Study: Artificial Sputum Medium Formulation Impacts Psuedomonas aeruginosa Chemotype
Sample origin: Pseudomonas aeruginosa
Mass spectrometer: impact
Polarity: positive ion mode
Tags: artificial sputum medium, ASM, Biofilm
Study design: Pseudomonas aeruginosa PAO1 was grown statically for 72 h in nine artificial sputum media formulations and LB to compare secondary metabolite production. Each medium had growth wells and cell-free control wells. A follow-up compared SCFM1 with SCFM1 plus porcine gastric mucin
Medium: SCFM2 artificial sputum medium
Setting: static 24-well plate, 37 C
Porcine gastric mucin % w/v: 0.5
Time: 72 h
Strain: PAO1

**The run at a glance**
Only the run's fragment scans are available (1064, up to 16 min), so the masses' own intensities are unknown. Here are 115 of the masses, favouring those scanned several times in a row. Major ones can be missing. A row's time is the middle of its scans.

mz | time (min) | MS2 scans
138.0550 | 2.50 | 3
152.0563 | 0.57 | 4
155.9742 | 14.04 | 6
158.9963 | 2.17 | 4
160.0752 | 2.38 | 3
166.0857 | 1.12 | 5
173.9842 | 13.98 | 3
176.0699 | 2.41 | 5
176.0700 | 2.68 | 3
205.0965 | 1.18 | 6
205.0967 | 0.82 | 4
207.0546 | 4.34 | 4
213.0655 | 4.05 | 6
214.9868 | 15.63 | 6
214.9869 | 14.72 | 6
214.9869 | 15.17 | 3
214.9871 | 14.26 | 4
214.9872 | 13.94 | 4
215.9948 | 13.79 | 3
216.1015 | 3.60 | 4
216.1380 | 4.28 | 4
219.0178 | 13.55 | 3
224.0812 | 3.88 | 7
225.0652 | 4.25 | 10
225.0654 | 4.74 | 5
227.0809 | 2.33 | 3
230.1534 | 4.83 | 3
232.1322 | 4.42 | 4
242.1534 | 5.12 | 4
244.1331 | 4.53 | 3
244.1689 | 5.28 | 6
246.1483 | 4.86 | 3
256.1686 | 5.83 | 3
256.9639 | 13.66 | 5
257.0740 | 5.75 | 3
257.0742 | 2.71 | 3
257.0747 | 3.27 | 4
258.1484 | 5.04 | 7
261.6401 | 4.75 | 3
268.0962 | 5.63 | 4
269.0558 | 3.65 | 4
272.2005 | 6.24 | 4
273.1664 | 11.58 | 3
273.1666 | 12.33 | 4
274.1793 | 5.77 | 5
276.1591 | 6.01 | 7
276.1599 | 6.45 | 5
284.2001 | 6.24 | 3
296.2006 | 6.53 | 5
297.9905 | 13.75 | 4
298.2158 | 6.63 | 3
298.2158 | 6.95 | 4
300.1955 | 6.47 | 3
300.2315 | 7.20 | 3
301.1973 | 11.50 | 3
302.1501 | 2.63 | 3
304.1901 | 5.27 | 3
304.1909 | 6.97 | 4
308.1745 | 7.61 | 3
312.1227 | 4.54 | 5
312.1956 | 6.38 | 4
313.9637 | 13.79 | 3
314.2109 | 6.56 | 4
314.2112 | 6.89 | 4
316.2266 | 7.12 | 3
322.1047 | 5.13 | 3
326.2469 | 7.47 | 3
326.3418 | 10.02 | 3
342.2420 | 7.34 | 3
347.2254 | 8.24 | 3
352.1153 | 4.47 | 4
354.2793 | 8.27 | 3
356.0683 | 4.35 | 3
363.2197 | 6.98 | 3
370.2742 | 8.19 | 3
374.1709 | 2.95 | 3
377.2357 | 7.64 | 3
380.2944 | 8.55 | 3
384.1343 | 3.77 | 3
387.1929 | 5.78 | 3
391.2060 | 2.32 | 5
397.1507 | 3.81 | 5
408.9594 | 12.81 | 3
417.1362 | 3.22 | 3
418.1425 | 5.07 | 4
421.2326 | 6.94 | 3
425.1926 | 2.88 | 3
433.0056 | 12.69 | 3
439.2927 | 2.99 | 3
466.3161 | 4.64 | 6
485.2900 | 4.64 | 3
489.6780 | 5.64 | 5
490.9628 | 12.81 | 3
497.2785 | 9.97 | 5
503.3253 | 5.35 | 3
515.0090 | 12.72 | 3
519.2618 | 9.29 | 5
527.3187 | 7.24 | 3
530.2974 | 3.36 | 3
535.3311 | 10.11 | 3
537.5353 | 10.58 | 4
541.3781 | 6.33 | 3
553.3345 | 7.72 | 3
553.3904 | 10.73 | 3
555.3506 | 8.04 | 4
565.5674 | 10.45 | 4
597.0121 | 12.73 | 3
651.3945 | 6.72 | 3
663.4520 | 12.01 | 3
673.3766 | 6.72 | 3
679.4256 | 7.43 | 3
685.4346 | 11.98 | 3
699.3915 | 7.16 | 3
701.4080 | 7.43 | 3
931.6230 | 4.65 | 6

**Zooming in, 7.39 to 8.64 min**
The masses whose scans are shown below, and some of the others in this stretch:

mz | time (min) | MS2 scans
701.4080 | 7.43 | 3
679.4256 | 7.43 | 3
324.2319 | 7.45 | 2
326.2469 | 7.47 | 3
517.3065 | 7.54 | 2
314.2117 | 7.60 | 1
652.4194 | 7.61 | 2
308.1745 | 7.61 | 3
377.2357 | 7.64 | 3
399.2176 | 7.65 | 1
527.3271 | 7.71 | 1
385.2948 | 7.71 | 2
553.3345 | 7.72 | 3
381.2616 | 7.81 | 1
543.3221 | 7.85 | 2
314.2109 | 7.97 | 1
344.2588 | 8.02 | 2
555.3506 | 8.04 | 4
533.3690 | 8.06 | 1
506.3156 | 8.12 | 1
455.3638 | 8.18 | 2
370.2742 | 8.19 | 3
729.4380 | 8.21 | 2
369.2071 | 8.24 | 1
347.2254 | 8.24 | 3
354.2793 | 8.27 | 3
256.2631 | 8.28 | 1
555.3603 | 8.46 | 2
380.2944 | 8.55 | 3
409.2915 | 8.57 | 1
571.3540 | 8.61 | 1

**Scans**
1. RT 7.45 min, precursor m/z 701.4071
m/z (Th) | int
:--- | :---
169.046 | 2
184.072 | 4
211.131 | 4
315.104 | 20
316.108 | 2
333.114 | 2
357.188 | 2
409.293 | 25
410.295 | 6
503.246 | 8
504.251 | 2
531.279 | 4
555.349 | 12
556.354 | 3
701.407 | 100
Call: [M+Na]+ of C34H62O13; a weak lead is CCCCCCCCCC(CC(=O)O)OC(=O)CC(CCCCCCC)OC1OC(C)C(O)C(O)C1OC1OC(C)C(O)C(O)C1O or something close to it. Class: Fatty Acyls.
Possible structures for C34H62O13 [M+Na]+ (probability):
- CCCCCCCCCC(CC(=O)O)OC(=O)CC(CCCCCCC)OC1OC(C)C(O)C(O)C1OC1OC(C)C(O)C(O)C1O, p=38%
- something else, p=62%
Peaks:
- m/z 211.131 C10H20NaO3+
- m/z 315.104 C12H20NaO8+
- m/z 357.188 C16H30NaO7+
- m/z 555.349 C28H52NaO9+
- m/z 701.407 C34H62NaO13+ (precursor)

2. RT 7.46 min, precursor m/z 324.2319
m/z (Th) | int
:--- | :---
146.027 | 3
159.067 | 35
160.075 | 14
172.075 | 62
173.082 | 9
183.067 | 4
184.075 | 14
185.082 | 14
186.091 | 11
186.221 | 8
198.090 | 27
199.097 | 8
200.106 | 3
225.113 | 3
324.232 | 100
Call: Best ion formula, uncertain: C22H30NO+.
Peaks:
- m/z 159.067 C10H9NO+•
- m/z 160.075 C10H10NO+
- m/z 172.075 C11H10NO+
- m/z 184.075 C12H10NO+
- m/z 186.091 C12H12NO+
- m/z 198.090 C13H12NO+
- m/z 200.106 C13H14NO+
- m/z 324.232 C22H30NO+ (precursor)

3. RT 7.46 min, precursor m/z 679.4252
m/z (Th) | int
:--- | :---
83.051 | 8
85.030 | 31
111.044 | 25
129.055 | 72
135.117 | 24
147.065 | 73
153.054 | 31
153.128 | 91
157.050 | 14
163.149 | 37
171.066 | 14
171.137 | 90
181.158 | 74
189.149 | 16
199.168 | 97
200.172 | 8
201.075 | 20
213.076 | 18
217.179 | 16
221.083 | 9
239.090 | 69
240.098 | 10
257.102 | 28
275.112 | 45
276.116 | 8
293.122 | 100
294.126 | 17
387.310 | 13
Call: Elutes with scan 1, and together they fit one molecule, C34H62O13, as [M+Na]+ there and [M+H]+ here. Going by this scan only: [M+H]+ of C34H62O13; a weak lead is CCCCCCCCCC(CC(=O)OC(CCCCCCC)CC(=O)O)OC1OC(C)C(O)C(O)C1OC1OC(C)C(O)C(O)C1O or something close to it.
Possible structures for C34H62O13 [M+H]+ (probability):
- CCCCCCCCCC(CC(=O)OC(CCCCCCC)CC(=O)O)OC1OC(C)C(O)C(O)C1OC1OC(C)C(O)C(O)C1O, p=18%
- CCCCCCCCCC(CC(=O)O)OC(=O)CC(CCCCCCC)OC1OC(C)C(O)C(O)C1OC1OC(C)C(O)C(O)C1O, p=14%
- something else, p=68%
Peaks:
- m/z 111.044 C6H7O2+
- m/z 129.055 C6H9O3+
- m/z 135.117 C10H15+
- m/z 147.065 C6H11O4+
- m/z 153.054 C8H9O3+
- m/z 153.128 C10H17O+
- m/z 157.050 C7H9O4+
- m/z 163.149 C12H19+
- m/z 171.066 C8H11O4+
- m/z 171.137 C10H19O2+
- m/z 181.158 C12H21O+
- m/z 189.149 C10H21O3+
- m/z 201.075 C9H13O5+
- m/z 213.076 C10H13O5+
- m/z 217.179 C12H25O3+
- m/z 239.090 C12H15O5+
- m/z 257.102 C12H17O6+
- m/z 275.112 C12H19O7+
- m/z 293.122 C12H21O8+
- m/z 387.310 C22H43O5+

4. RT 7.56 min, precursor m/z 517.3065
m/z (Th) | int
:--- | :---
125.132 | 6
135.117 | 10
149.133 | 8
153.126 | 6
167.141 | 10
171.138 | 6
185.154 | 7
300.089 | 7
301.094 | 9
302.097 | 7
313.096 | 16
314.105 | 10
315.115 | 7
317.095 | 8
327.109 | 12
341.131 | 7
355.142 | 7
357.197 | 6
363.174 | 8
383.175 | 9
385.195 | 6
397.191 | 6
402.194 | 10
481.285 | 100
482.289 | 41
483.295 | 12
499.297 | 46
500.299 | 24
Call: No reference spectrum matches. No formula scored well. Mass differences fit H2O to 499.297. Small ions: 171.138 C10H19O2+, 149.133 C11H17+, 135.117 C10H15+, 125.132 C9H17+.

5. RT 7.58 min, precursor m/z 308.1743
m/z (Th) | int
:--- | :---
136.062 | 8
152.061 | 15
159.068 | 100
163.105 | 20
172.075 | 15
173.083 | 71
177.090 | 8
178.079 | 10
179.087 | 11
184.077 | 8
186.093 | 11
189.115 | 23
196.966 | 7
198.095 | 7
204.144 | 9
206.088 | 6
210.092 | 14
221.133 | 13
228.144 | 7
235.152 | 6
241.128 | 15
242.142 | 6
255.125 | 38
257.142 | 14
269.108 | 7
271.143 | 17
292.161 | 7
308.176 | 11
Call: Likely formula C19H21N3O ([M+H]+, ion C19H22N3O+). This scan alone may not settle the call.
Peaks:
- m/z 159.068 C10H9NO+•
- m/z 173.083 C11H11NO+•
- m/z 189.115 C12H15NO+•
- m/z 210.092 C14H12NO+
- m/z 221.133 C17H17+
- m/z 308.176 C19H22N3O+ (precursor)

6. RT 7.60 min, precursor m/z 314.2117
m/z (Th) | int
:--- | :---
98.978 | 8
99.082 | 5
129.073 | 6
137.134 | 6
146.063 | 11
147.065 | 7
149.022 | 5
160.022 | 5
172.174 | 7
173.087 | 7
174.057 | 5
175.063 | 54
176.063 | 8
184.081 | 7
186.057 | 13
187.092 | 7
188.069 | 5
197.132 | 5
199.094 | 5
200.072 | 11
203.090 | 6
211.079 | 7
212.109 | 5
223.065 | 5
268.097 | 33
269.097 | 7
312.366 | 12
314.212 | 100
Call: Best ion formula, uncertain: C20H28NO2+.

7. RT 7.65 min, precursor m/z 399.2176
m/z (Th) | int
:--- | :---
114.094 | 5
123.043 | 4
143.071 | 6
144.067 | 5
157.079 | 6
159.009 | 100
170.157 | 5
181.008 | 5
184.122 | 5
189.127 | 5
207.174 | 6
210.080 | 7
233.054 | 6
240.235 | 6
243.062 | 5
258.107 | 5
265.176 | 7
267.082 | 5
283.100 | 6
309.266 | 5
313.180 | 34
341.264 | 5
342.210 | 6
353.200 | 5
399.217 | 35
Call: Best ion formula, uncertain: C19H36NaO5S+. This scan alone may not settle the call.
Peaks:
- m/z 123.043 C5H8NaO2+
- m/z 143.071 C7H11O3+
- m/z 189.127 C13H17O+
- m/z 207.174 C14H23O+
- m/z 265.176 C14H26NaO3+
- m/z 313.180 C15H30NaO3S+
- m/z 399.217 C19H36NaO5S+ (precursor)

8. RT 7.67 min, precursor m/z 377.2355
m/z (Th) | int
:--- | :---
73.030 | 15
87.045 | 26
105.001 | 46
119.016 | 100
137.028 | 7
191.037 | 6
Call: Best ion formula, uncertain: C19H37O5S+. This scan alone may not settle the call.
Peaks:
- m/z 105.001 C3H5O2S+
- m/z 119.016 C4H7O2S+
- m/z 191.037 C7H11O4S+

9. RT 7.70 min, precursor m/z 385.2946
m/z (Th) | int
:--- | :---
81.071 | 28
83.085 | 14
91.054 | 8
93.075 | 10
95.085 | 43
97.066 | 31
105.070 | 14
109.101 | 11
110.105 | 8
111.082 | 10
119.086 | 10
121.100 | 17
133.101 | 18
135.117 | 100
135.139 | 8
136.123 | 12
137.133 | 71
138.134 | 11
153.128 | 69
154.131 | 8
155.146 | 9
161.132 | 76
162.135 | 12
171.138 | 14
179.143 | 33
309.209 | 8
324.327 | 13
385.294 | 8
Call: Best ion formula, uncertain: C22H41O5+.
Peaks:
- m/z 83.085 C6H11+
- m/z 91.054 C7H7+
- m/z 95.085 C7H11+
- m/z 105.070 C8H9+
- m/z 109.101 C8H13+
- m/z 119.086 C9H11+
- m/z 121.100 C9H13+
- m/z 133.101 C10H13+
- m/z 135.117 C10H15+
- m/z 137.133 C10H17+
- m/z 153.128 C10H17O+
- m/z 161.132 C12H17+
- m/z 171.138 C10H19O2+
- m/z 179.143 C12H19O+
- m/z 385.294 C22H41O5+ (precursor)

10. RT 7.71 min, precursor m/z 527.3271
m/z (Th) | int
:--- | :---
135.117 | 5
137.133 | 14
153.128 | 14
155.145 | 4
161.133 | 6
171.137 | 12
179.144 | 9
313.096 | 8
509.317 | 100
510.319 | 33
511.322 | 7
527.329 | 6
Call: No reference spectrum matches. No formula scored well. Mass differences fit H2O to 509.317. Small ions: 161.133 C12H17+, 153.128 C10H17O+, 137.133 C10H17+.

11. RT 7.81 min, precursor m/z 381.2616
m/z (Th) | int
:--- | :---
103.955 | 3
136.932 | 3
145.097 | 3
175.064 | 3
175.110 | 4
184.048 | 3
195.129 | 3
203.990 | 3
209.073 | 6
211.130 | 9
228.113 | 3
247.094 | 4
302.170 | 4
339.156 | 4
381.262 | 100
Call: Best ion formula, uncertain: C20H38NaO5+. This scan alone may not settle the call.

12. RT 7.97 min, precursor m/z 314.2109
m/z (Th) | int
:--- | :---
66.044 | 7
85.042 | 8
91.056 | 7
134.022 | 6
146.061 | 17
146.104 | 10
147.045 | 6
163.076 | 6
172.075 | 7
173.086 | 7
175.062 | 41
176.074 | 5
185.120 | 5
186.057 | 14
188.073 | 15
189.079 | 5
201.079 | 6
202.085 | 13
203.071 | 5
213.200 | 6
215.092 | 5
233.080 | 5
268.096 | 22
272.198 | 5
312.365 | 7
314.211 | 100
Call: Likely formula C20H27NO2 ([M+H]+, ion C20H28NO2+).

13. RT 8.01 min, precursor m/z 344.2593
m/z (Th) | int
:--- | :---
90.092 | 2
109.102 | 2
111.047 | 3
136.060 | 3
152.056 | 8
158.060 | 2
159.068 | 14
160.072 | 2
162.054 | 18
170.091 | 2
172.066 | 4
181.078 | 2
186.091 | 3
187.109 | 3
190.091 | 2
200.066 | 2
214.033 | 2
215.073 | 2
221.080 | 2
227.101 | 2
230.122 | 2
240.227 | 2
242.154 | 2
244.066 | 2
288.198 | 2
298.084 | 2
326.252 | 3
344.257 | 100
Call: Best ion formula, uncertain: C22H34NO2+. This scan alone may not settle the call.

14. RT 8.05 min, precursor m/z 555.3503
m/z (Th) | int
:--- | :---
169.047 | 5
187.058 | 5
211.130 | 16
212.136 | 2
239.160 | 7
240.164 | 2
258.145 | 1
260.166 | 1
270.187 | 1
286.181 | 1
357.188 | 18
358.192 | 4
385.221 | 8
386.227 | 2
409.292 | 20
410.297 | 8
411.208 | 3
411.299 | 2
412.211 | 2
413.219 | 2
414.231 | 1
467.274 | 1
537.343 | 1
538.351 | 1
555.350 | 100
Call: [M+Na]+ of C28H52O9; a weak lead is CCCCCCCCCC(CC(=O)O)OC(=O)CC(CCCCCCC)OC1OC(C)C(O)C(O)C1O or something close to it.
Possible structures for C28H52O9 [M+Na]+ (probability):
- CCCCCCCCCC(CC(=O)O)OC(=O)CC(CCCCCCC)OC1OC(C)C(O)C(O)C1O, p=40%
- CCCCCCCCCC(CC(=O)OC(CCCCCCC)CC(=O)O)OC1OC(C)C(O)C(O)C1O, p=15%
- something else, p=45%
Peaks:
- m/z 169.047 C6H10NaO4+
- m/z 187.058 C6H12NaO5+
- m/z 211.130 C10H20NaO3+
- m/z 357.188 C16H30NaO7+
- m/z 409.292 C22H42NaO5+
- m/z 537.343 C28H50NaO8+
- m/z 555.350 C28H52NaO9+ (precursor)

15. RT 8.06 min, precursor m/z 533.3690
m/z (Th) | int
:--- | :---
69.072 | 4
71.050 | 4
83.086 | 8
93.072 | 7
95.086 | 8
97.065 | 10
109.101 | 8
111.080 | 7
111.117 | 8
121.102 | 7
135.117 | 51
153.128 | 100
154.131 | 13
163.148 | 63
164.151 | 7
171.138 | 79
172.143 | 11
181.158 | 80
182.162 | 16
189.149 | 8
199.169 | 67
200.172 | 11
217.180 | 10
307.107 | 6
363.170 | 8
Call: Elutes with scan 14, and the two masses fit one molecule, C28H52O9, as [M+Na]+ there and [M+H]+ here. From this scan alone: [M+H]+ of C28H52O9; a weak lead is CCCCCCCCCC(CC(=O)OC(CCCCCCC)CC(=O)O)OC1OC(C)C(O)C(O)C1O or something close to it.
Possible structures for C28H52O9 [M+H]+ (probability):
- CCCCCCCCCC(CC(=O)OC(CCCCCCC)CC(=O)O)OC1OC(C)C(O)C(O)C1O, p=26%
- CCCCCCCCCC(CC(=O)O)OC(=O)CC(CCCCCCC)OC1OC(C)C(O)C(O)C1O, p=18%
- something else, p=56%
Peaks:
- m/z 71.050 C4H7O+
- m/z 83.086 C6H11+
- m/z 95.086 C7H11+
- m/z 97.065 C6H9O+
- m/z 109.101 C8H13+
- m/z 111.080 C7H11O+
- m/z 111.117 C8H15+
- m/z 121.102 C9H13+
- m/z 135.117 C10H15+
- m/z 153.128 C10H17O+
- m/z 163.148 C12H19+
- m/z 171.138 C10H19O2+
- m/z 181.158 C12H21O+
- m/z 189.149 C10H21O3+
- m/z 199.169 C12H23O2+
- m/z 217.180 C12H25O3+

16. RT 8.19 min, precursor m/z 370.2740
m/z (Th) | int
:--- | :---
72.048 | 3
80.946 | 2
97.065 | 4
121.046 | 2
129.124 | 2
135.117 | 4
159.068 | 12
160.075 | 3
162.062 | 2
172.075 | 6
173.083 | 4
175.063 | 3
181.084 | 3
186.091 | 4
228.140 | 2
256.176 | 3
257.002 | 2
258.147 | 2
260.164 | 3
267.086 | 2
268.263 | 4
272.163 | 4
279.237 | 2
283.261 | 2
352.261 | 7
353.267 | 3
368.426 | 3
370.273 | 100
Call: Best ion formula, uncertain: C24H36NO2+.

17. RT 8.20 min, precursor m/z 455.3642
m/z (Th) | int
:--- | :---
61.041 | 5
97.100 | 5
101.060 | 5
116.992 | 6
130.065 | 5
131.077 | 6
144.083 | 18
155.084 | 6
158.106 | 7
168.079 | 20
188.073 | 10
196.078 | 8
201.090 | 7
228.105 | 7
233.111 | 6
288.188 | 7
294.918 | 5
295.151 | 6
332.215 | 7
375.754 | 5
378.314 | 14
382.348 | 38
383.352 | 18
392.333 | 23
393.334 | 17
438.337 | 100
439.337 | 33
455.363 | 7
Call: Best ion formula, uncertain: C29H47N2O2+. This scan alone may not settle the call.
Peaks:
- m/z 97.100 C7H13+
- m/z 101.060 C5H9O2+
- m/z 130.065 C9H8N+
- m/z 201.090 C13H13O2+
- m/z 378.314 C27H40N+
- m/z 382.348 C27H44N+
- m/z 392.333 C28H42N+
- m/z 438.337 C29H44NO2+
- m/z 455.363 C29H47N2O2+ (precursor)

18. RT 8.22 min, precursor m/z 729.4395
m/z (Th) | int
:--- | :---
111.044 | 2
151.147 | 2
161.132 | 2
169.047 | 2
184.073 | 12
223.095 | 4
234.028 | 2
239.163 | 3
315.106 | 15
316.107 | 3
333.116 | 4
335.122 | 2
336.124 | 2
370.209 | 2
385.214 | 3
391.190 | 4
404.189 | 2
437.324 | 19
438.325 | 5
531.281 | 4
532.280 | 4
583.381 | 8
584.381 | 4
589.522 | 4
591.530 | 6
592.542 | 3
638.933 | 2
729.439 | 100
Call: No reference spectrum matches. No formula scored well. Small ions: 161.132 C12H17+.

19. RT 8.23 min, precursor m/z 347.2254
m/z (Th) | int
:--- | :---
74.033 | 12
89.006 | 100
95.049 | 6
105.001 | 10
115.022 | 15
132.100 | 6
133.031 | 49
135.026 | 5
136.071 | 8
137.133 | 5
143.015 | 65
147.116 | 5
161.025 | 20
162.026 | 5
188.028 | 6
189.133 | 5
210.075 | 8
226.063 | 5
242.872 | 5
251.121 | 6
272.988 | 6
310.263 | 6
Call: [M+H]+ of C18H34O4S; a weak lead is 3-(3-dodecoxy-3-oxopropyl)sulfanylpropanoic acid, CCCCCCCCCCCCOC(=O)CCSCCC(=O)O or something close to it.
Peaks:
- m/z 89.006 C3H5OS+
- m/z 95.049 C6H7O+
- m/z 105.001 C3H5O2S+
- m/z 115.022 C5H7OS+
- m/z 133.031 C5H9O2S+
- m/z 135.026 C8H7S+
- m/z 137.133 C10H17+
- m/z 143.015 C6H7O2S+

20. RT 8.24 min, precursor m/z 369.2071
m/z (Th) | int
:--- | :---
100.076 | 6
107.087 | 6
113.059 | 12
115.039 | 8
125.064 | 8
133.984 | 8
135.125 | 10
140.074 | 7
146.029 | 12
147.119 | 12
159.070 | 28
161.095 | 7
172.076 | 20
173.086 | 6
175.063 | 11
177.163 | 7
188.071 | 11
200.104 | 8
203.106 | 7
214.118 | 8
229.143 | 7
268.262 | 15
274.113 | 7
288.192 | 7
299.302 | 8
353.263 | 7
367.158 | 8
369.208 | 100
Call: Elutes with scan 19, and the two masses fit one molecule, C18H34O4S, as [M+H]+ there and [M+Na]+ here. The ion is then C18H34NaO4S+.

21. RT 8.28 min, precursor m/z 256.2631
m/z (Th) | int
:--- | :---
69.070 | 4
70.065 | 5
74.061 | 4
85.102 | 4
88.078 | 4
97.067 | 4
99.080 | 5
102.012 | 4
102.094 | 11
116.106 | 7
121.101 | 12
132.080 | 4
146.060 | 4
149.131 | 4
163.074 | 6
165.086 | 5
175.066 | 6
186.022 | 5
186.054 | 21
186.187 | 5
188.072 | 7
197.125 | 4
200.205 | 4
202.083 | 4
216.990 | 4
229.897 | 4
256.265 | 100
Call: Best ion formula, uncertain: C16H34NO+.

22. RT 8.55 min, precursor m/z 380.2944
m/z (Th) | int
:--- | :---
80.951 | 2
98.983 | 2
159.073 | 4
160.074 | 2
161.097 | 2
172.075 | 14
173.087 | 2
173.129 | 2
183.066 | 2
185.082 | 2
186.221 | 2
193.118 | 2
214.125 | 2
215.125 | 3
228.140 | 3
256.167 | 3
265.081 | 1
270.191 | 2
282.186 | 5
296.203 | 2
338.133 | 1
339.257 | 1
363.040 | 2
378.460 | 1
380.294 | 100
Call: Best ion formula, uncertain: C26H38NO+. This scan alone may not settle the call.

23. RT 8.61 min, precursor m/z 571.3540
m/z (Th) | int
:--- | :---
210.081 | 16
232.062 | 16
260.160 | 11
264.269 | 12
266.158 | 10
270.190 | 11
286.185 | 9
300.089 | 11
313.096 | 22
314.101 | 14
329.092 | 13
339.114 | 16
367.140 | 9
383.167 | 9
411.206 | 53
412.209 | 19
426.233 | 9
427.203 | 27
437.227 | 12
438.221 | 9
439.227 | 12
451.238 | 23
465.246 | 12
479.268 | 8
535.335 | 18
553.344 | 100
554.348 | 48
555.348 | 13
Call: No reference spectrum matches. No formula scored well. Mass differences fit H2O to 553.344, 2 H2O to 535.335.

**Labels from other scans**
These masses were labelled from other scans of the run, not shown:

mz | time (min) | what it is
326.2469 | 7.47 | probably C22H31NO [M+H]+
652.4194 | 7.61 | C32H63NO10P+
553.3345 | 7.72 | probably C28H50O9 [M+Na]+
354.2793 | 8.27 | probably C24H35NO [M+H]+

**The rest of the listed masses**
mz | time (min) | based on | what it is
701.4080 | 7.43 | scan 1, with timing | tentatively CCCCCCCCCC(CC(=O)O)OC(=O)CC(CCCCCCC)OC1OC(C)C(O)C(O)C1OC1OC(C)C(O)C(O)C1O or an isomer, C34H62O13 [M+Na]+, though it may just be [M+Na]+ of the molecule that gives 679.4256 (C34H62O13)
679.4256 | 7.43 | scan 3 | tentatively CCCCCCCCCC(CC(=O)OC(CCCCCCC)CC(=O)O)OC1OC(C)C(O)C(O)C1OC1OC(C)C(O)C(O)C1O or an isomer, C34H62O13 [M+H]+
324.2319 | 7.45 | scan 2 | tentatively C22H30NO+
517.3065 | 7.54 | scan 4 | unassigned
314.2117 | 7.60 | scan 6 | tentatively C20H28NO2+
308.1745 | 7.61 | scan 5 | probably C19H21N3O [M+H]+
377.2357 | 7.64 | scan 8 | tentatively C19H37O5S+
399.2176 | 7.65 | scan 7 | tentatively C19H36NaO5S+
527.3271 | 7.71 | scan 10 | unassigned
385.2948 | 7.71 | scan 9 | tentatively C22H41O5+
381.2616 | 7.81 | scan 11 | tentatively C20H38NaO5+
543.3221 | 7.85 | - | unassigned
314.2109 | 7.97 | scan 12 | probably C20H27NO2 [M+H]+
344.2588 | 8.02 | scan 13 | tentatively C22H34NO2+
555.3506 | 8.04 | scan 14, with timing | tentatively CCCCCCCCCC(CC(=O)O)OC(=O)CC(CCCCCCC)OC1OC(C)C(O)C(O)C1O or an isomer, C28H52O9 [M+Na]+, though it may just be [M+Na]+ of the molecule that gives 533.3690 (C28H52O9)
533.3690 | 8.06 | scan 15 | tentatively CCCCCCCCCC(CC(=O)OC(CCCCCCC)CC(=O)O)OC1OC(C)C(O)C(O)C1O or an isomer, C28H52O9 [M+H]+
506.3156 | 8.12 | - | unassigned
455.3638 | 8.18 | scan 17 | tentatively C29H47N2O2+
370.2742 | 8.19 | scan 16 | tentatively C24H36NO2+
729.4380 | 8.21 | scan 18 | unassigned
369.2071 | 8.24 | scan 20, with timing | probably [M+Na]+ of the molecule that gives 347.2254 (C18H34O4S), usually a lab contaminant
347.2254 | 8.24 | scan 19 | tentatively 3-(3-dodecoxy-3-oxopropyl)sulfanylpropanoic acid or an isomer, C18H34O4S [M+H]+, usually a lab contaminant
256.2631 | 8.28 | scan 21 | tentatively C16H34NO+
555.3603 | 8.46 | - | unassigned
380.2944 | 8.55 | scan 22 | tentatively C26H38NO+
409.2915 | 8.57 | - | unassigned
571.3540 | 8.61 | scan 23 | unassigned

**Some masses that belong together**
- At 8.24 min, 2 masses probably come from one molecule, tentatively 3-(3-dodecoxy-3-oxopropyl)sulfanylpropanoic acid or an isomer (C18H34O4S), usually a lab contaminant: 347.2254 [M+H]+ and 369.2071 [M+Na]+.